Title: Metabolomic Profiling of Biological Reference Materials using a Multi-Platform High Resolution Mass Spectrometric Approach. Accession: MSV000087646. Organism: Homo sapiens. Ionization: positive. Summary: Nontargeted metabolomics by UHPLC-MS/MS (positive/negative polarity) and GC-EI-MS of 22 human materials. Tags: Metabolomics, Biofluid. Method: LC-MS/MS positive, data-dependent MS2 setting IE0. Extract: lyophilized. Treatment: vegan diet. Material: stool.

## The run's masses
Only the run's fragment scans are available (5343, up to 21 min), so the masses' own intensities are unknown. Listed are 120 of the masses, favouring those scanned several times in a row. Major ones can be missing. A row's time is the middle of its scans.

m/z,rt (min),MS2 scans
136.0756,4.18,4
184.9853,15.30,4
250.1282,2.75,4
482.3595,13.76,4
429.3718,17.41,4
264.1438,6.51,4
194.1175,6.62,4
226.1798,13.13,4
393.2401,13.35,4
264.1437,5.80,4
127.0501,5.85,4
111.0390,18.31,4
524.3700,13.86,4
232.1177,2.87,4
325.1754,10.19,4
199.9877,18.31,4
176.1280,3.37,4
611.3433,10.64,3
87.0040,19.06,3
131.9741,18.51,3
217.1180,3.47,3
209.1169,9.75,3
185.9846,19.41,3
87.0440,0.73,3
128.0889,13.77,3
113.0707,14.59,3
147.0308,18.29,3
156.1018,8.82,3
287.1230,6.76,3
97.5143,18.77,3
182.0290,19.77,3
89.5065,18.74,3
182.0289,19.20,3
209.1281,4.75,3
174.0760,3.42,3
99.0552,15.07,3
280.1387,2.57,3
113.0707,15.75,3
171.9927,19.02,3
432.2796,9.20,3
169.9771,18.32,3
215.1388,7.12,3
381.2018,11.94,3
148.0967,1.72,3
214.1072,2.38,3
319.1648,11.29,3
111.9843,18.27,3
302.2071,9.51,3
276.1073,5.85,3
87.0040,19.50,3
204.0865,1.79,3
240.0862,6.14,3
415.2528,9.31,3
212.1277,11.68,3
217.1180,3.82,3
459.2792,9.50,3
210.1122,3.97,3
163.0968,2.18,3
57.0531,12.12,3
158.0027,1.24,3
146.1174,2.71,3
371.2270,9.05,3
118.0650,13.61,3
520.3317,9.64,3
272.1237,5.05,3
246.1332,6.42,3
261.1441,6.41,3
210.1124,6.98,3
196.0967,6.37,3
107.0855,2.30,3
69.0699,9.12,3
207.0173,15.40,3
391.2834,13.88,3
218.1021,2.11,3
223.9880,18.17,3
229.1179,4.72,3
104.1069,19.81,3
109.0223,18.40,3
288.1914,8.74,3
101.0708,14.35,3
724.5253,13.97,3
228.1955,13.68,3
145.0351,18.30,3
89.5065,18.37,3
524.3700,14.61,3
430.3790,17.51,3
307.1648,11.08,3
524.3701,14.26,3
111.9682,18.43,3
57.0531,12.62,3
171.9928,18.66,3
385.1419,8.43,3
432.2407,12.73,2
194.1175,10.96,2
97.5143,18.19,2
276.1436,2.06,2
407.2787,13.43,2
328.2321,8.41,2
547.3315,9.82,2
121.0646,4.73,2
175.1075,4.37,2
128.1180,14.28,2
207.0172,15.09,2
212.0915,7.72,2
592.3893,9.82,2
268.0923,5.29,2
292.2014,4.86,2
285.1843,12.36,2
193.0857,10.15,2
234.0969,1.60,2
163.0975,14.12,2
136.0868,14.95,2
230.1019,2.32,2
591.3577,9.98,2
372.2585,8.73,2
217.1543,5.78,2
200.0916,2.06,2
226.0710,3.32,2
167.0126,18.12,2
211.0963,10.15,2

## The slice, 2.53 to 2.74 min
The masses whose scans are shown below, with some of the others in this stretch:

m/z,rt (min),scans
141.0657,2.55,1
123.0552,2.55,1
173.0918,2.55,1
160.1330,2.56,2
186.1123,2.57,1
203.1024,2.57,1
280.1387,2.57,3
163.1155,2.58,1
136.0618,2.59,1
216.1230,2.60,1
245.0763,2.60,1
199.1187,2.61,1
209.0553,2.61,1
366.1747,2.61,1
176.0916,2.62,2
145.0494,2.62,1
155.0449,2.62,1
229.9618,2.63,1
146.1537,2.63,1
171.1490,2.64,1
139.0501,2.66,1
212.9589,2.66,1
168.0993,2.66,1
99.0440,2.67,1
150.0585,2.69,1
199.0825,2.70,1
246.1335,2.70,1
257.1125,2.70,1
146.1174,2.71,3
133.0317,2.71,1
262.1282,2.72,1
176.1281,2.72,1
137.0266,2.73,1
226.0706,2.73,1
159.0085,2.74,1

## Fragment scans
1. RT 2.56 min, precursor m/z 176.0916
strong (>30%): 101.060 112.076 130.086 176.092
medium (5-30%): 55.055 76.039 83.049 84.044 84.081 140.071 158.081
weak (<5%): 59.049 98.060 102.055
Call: C7H14NO4+; most likely C7H13NO4 as [M+H]+. No structure assigned. Estimated probability 0.95.
Peak assignments:
55.055 C4H7+ (C3H7NO4 lost)
76.039 C2H6NO2+ (C5H8O2 lost)
83.049 C5H7O+ (C2H7NO3 lost)
84.044 C4H6NO+ (C3H8O3 lost)
84.081 C5H10N+ (C2H4O4 lost)
101.060 C5H9O2+ (C2H5NO2 lost)
112.076 C6H10NO+ (CH2O2 + H2O lost)
130.086 C6H12NO2+ (CH2O2 lost)
140.071 C7H10NO2+ (2 H2O lost)
158.081 C7H12NO3+ (H2O lost)
176.092 precursor

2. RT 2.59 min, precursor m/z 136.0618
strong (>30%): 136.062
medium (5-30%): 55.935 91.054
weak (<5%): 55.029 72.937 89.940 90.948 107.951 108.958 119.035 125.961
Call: Reads as inorganic or metal-containing ion. Estimated probability 0.80.

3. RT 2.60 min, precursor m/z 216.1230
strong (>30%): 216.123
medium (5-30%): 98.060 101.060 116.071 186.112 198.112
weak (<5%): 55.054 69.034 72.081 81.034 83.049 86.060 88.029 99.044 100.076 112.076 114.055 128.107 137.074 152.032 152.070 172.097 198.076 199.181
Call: Ion formula C10H18NO4+; adduct and structure open. Estimated probability 0.99.
Peak assignments:
69.034 C4H5O+ (C6H13NO3 lost)
72.081 C4H10N+ (C6H8O4 lost)
81.034 C5H5O+ (C5H13NO3 lost)
83.049 C5H7O+ (C5H11NO3 lost)
86.060 C4H8NO+ (C6H10O3 lost)
98.060 C5H8NO+ (C5H10O3 lost)
99.044 C5H7O2+ (C5H11NO2 lost)
100.076 C5H10NO+ (C5H8O3 lost)
101.060 C5H9O2+ (C5H9NO2 lost)
112.076 C6H10NO+ (C4H8O3 lost)
114.055 C5H8NO2+ (C5H10O2 lost)
116.071 C5H10NO2+ (C5H8O2 lost)
128.107 C7H14NO+ (C3H4O3 lost)
152.070 C8H10NO2+
172.097 C8H14NO3+ (C2H4O lost)
186.112 C9H16NO3+ (CH2O lost)
198.112 C10H16NO3+ (H2O lost)
216.123 precursor

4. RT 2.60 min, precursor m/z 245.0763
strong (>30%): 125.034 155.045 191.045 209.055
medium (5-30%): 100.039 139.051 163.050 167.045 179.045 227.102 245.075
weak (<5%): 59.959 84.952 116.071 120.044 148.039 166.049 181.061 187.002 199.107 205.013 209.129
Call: Level 2: Pseudouridine | C9H12N2O6 | [M+H]+ | OCC1OC(c2cnc(O)nc2O)C(O)C1O. Compound class: Nucleosides, nucleotides, and analogues / Nucleoside and nucleotide analogues.
Peak assignments:
100.039 C4H6NO2+ (C5H7NO4 lost)
120.044 C7H6NO+ (C2H7NO5 lost)
125.034 C5H5N2O2+ (C4H8O4 lost)
139.051 C6H7N2O2+ (C3H6O4 lost)
148.039 C8H6NO2+
155.045 C6H7N2O3+ (C3H6O3 lost)
163.050 C8H7N2O2+
166.049 C8H8NO3+ (CH5NO3 lost)
167.045 C7H7N2O3+ (C2H6O3 lost)
179.045 C8H7N2O3+
181.061 C8H9N2O3+ (CH2O2 + H2O lost)
191.045 C9H7N2O3+ (3 H2O lost)
209.055 C9H9N2O4+ (2 H2O lost)
245.075 precursor

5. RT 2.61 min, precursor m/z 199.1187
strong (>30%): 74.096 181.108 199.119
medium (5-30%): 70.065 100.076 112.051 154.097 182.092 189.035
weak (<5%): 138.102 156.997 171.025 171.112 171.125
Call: Ion formula C8H15N4O2+; adduct and structure open. Estimated probability 0.99.
Peak assignments:
70.065 C4H8N+ (C4H7N3O2 lost)
74.096 C4H12N+ (C4H3N3O2 lost)
100.076 C5H10NO+ (C3H5N3O lost)
112.051 C4H6N3O+ (C4H9NO lost)
154.097 C7H12N3O+ (CH3NO lost)
181.108 C8H13N4O+ (H2O lost)
182.092 C8H12N3O2+ (NH3 lost)
199.119 precursor

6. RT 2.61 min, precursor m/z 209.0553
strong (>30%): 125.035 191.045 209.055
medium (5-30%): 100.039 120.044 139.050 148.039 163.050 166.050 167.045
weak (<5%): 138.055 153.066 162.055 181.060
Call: Elutes with scan 4, and the two masses fit one molecule, C9H12N2O6, as [M+H]+ there and [M+H-2H2O]+ here. So this ion is probably C9H9N2O4+.
Peak assignments:
100.039 C4H6NO2+ (C5H3NO2 lost)
120.044 C7H6NO+ (C2H3NO3 lost)
125.035 C5H5N2O2+ (C4H4O2 lost)
139.050 C6H7N2O2+ (C3H2O2 lost)
148.039 C8H6NO2+ (CH3NO2 lost)
163.050 C8H7N2O2+ (CH2O2 lost)
166.050 C8H8NO3+ (HNCO lost)
167.045 C7H7N2O3+ (C2H2O lost)
191.045 C9H7N2O3+ (H2O lost)
209.055 precursor

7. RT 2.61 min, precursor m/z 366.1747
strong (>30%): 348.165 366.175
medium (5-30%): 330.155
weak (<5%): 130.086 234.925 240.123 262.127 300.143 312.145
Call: Level 4: C15H27NO9 | [M+H]+.
Peak assignments:
130.086 C6H12NO2+
240.123 C12H18NO4+
312.145 C15H22NO6+ (3 H2O lost)
330.155 C15H24NO7+ (2 H2O lost)
348.165 C15H26NO8+ (H2O lost)
366.175 precursor

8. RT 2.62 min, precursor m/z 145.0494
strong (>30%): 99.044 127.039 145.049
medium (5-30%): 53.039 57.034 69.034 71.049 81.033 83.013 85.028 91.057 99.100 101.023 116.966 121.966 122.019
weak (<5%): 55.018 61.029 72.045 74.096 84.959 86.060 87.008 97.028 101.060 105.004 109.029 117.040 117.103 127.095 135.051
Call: Ion formula C6H9O4+; adduct and structure open. Estimated probability 1.00.
Peak assignments:
53.039 C4H5+ (C2H4O4 lost)
57.034 C3H5O+ (C3H4O3 lost)
69.034 C4H5O+ (C2H4O3 lost)
71.049 C4H7O+ (C2H2O3 lost)
81.033 C5H5O+ (CH2O2 + H2O lost)
83.013 C4H3O2+ (C2H6O2 lost)
85.028 C4H5O2+ (C2H4O2 lost)
99.044 C5H7O2+ (CH2O2 lost)
101.023 C4H5O3+ (C2H4O lost)
127.039 C6H7O3+ (H2O lost)
145.049 precursor

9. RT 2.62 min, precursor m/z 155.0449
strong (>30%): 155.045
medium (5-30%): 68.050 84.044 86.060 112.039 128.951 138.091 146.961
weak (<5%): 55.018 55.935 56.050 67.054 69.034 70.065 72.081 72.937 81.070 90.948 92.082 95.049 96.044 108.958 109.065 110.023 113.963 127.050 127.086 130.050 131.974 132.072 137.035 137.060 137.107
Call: Ion formula C6H7N2O3+; adduct and structure open. Estimated probability 1.00.
Ranked candidates for C6H6N2O3 [M+H]+:
2-(2,4-dioxo-1H-pyrimidin-5-yl)acetaldehyde, O=CCc1c[nH]c(=O)[nH]c1=O (11%)
something else (89%)
Peak assignments:
56.050 C3H6N+ (C3HNO3 lost)
68.050 C4H6N+ (C2HNO3 lost)
69.034 C4H5O+ (C2H2N2O2 lost)
84.044 C4H6NO+ (C2HNO2 lost)
96.044 C5H6NO+ (CHNO2 lost)
110.023 C5H4NO2+ (CH3NO lost)
112.039 C5H6NO2+ (HNCO lost)
127.050 C5H7N2O2+ (CO lost)
137.035 C6H5N2O2+ (H2O lost)
155.045 precursor

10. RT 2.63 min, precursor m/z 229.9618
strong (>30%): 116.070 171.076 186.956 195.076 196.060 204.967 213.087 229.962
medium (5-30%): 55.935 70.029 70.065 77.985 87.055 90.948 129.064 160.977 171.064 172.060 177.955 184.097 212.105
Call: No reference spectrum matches. Formula: undetermined. Mass differences fit HNCO to 186.956.

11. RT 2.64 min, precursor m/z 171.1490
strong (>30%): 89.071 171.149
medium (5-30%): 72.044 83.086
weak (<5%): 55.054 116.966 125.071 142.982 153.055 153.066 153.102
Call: C9H19N2O+; most likely C9H18N2O as [M+H]+. No structure assigned. Estimated probability 0.89.
Ranked candidates for C9H18N2O [M+H]+:
3-Cyclohexyl-1,1-dimethylurea, CN(C)C(=O)NC1CCCCC1 (28%)
something else (72%)
Peak assignments:
55.054 C4H7+ (C5H12N2O lost)
72.044 C3H6NO+ (C6H13N lost)
83.086 C6H11+ (C3H8N2O lost)
89.071 C3H9N2O+ (C6H10 lost)
171.149 precursor

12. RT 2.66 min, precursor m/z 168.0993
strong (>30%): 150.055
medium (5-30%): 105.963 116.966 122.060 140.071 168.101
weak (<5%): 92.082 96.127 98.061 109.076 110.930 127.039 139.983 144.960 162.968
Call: Ion formula C7H15NNaO2+; adduct and structure open. Another ion of the same compound would help confirm this.

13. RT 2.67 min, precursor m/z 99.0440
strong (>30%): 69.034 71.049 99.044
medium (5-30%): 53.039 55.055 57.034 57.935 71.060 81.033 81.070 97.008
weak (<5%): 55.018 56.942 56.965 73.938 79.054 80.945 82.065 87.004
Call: Ion formula C5H7O2+; adduct and structure open. Estimated probability 0.99.
Peak assignments:
53.039 C4H5+ (CH2O2 lost)
55.018 C3H3O+ (C2H4O lost)
55.055 C4H7+ (CO2 lost)
57.034 C3H5O+ (C2H2O lost)
69.034 C4H5O+ (CH2O lost)
71.049 C4H7O+ (CO lost)
81.033 C5H5O+ (H2O lost)
99.044 precursor

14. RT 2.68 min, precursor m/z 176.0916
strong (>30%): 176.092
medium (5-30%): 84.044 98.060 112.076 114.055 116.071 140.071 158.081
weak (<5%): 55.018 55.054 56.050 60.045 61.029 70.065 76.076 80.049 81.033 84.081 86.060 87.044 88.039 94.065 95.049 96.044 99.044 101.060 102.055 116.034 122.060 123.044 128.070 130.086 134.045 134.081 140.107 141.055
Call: C7H14NO4+; most likely C7H13NO4 as [M+H]+. No structure assigned. Estimated probability 0.77.
Peak assignments:
55.018 C3H3O+ (C4H11NO3 lost)
55.054 C4H7+ (C3H7NO4 lost)
56.050 C3H6N+ (C4H8O4 lost)
61.029 C2H5O2+ (C5H9NO2 lost)
70.065 C4H8N+ (C3H6O4 lost)
76.076 C3H10NO+ (C4H4O3 lost)
80.049 C5H6N+
81.033 C5H5O+
84.044 C4H6NO+ (C3H8O3 lost)
86.060 C4H8NO+ (C3H6O3 lost)
87.044 C4H7O2+ (C3H7NO2 lost)
88.039 C3H6NO2+ (C4H8O2 lost)
94.065 C6H8N+
95.049 C6H7O+
96.044 C5H6NO+
98.060 C5H8NO+ (C2H6O3 lost)
101.060 C5H9O2+ (C2H5NO2 lost)
102.055 C4H8NO2+ (C3H6O2 lost)
112.076 C6H10NO+ (CH2O2 + H2O lost)
114.055 C5H8NO2+ (C2H6O2 lost)
116.071 C5H10NO2+ (C2H4O2 lost)
122.060 C7H8NO+ (3 H2O lost)
123.044 C7H7O2+ (2 H2O + NH3 lost)
128.070 C6H10NO2+ (CH4O2 lost)
130.086 C6H12NO2+ (CH2O2 lost)
134.045 C4H8NO4+ (C3H6 lost)
134.081 C5H12NO3+ (C2H2O lost)
140.071 C7H10NO2+ (2 H2O lost)
141.055 C7H9O3+ (H2O + NH3 lost)
158.081 C7H12NO3+ (H2O lost)
176.092 precursor

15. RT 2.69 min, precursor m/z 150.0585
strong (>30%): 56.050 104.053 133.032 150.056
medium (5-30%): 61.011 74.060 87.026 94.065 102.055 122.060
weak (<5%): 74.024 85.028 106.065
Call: Neutral formula C5H11NO2S ([M+H]+); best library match Methionine, SMILES CSCCC(N)C(=O)O. No standard was run, so an isomer is possible. Class: Organic acids and derivatives / Carboxylic acids and derivatives.
Peak assignments:
56.050 C3H6N+ (C2H6O2S lost)
61.011 C2H5S+ (C3H7NO2 lost)
74.024 C2H4NO2+ (C3H8S lost)
74.060 C3H8NO+ (C2H4OS lost)
85.028 C4H5O2+
87.026 C4H7S+ (CH5NO2 lost)
102.055 C4H8NO2+ (CH4S lost)
104.053 C4H10NS+ (CH2O2 lost)
133.032 C5H9O2S+ (NH3 lost)

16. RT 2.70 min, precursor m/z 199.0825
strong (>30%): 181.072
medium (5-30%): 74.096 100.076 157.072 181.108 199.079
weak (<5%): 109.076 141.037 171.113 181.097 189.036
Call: C7H11N4O3+; most likely C7H10N4O3 as [M+H]+. No structure assigned. Estimated probability 0.97. Class: Organonitrogen compounds.
Peak assignments:
100.076 C5H10NO+ (C2HN3O2 lost)
157.072 C5H9N4O2+ (C2H2O lost)
181.072 C7H9N4O2+ (H2O lost)

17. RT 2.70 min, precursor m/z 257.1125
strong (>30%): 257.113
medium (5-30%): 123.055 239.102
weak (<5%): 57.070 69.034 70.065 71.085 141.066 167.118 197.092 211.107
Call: Ion formula C11H17N2O5+; adduct and structure open. Estimated probability 0.99.
Peak assignments:
57.070 C4H9+
69.034 C4H5O+ (C7H12N2O4 lost)
123.055 C6H7N2O+ (C5H10O4 lost)
141.066 C6H9N2O2+ (C5H8O3 lost)
167.118 C9H15N2O+ (C2H2O4 lost)
197.092 C9H13N2O3+ (C2H4O2 lost)
211.107 C10H15N2O3+ (CH2O2 lost)
239.102 C11H15N2O4+ (H2O lost)
257.113 precursor

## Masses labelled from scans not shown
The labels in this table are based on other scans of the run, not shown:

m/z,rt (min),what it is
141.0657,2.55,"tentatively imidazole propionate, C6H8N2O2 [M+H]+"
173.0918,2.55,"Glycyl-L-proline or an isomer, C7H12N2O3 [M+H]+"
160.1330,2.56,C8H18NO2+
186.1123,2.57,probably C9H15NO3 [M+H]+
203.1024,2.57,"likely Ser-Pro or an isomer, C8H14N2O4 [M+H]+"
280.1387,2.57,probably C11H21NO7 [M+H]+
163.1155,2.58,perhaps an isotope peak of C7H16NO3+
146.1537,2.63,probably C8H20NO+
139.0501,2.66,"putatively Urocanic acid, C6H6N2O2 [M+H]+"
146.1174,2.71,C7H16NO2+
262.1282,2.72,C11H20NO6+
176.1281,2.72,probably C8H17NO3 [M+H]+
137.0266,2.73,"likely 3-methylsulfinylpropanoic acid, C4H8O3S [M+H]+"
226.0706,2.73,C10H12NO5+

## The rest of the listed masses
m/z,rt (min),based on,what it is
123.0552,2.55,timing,probably [M+H-H2O]+ of the molecule that gives 141.0657 (tentatively imidazole propionate)
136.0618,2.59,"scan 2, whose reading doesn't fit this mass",unknown
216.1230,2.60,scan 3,C10H18NO4+
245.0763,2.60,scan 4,"putatively Pseudouridine, C9H12N2O6 [M+H]+"
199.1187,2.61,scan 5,C8H15N4O2+
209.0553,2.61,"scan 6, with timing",probably [M+H-2H2O]+ of the molecule that gives 245.0763 (putatively Pseudouridine)
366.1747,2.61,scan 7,probably C15H27NO9 [M+H]+
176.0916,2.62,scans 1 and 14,probably C7H13NO4 [M+H]+
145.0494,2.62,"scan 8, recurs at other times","C6H9O4+ (perhaps background, or a peak's tail)"
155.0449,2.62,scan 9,C6H7N2O3+
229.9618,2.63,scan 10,unknown
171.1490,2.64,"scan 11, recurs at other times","probably C9H18N2O [M+H]+ (perhaps background, or a peak's tail)"
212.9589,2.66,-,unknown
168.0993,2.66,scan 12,probably C7H15NNaO2+
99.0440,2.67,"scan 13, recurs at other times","C5H7O2+ (perhaps background, or a peak's tail)"
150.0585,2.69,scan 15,"putatively Methionine, C5H11NO2S [M+H]+"
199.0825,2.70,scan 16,probably C7H10N4O3 [M+H]+
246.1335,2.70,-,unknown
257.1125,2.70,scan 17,C11H17N2O5+
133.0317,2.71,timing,probably [M+H-NH3]+ of the molecule that gives 150.0585 (putatively Methionine)
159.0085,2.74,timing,probably [M+Na]+ of the molecule that gives 137.0266 (likely 3-methylsulfinylpropanoic acid)

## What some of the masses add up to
- At 2.55 min, 2 masses probably come from one molecule, tentatively imidazole propionate (C6H8N2O2): 141.0657 [M+H]+ and 123.0552 [M+H-H2O]+.
- At 2.60 min, 2 masses probably come from one molecule, putatively Pseudouridine (C9H12N2O6): 245.0763 [M+H]+ and 209.0553 [M+H-2H2O]+.
- At 2.69 min, 2 masses probably come from one molecule, putatively Methionine (C5H11NO2S): 150.0585 [M+H]+ and 133.0317 [M+H-NH3]+.
- At 2.73 min, 2 masses probably come from one molecule, likely 3-methylsulfinylpropanoic acid (C4H8O3S): 137.0266 [M+H]+ and 159.0085 [M+Na]+.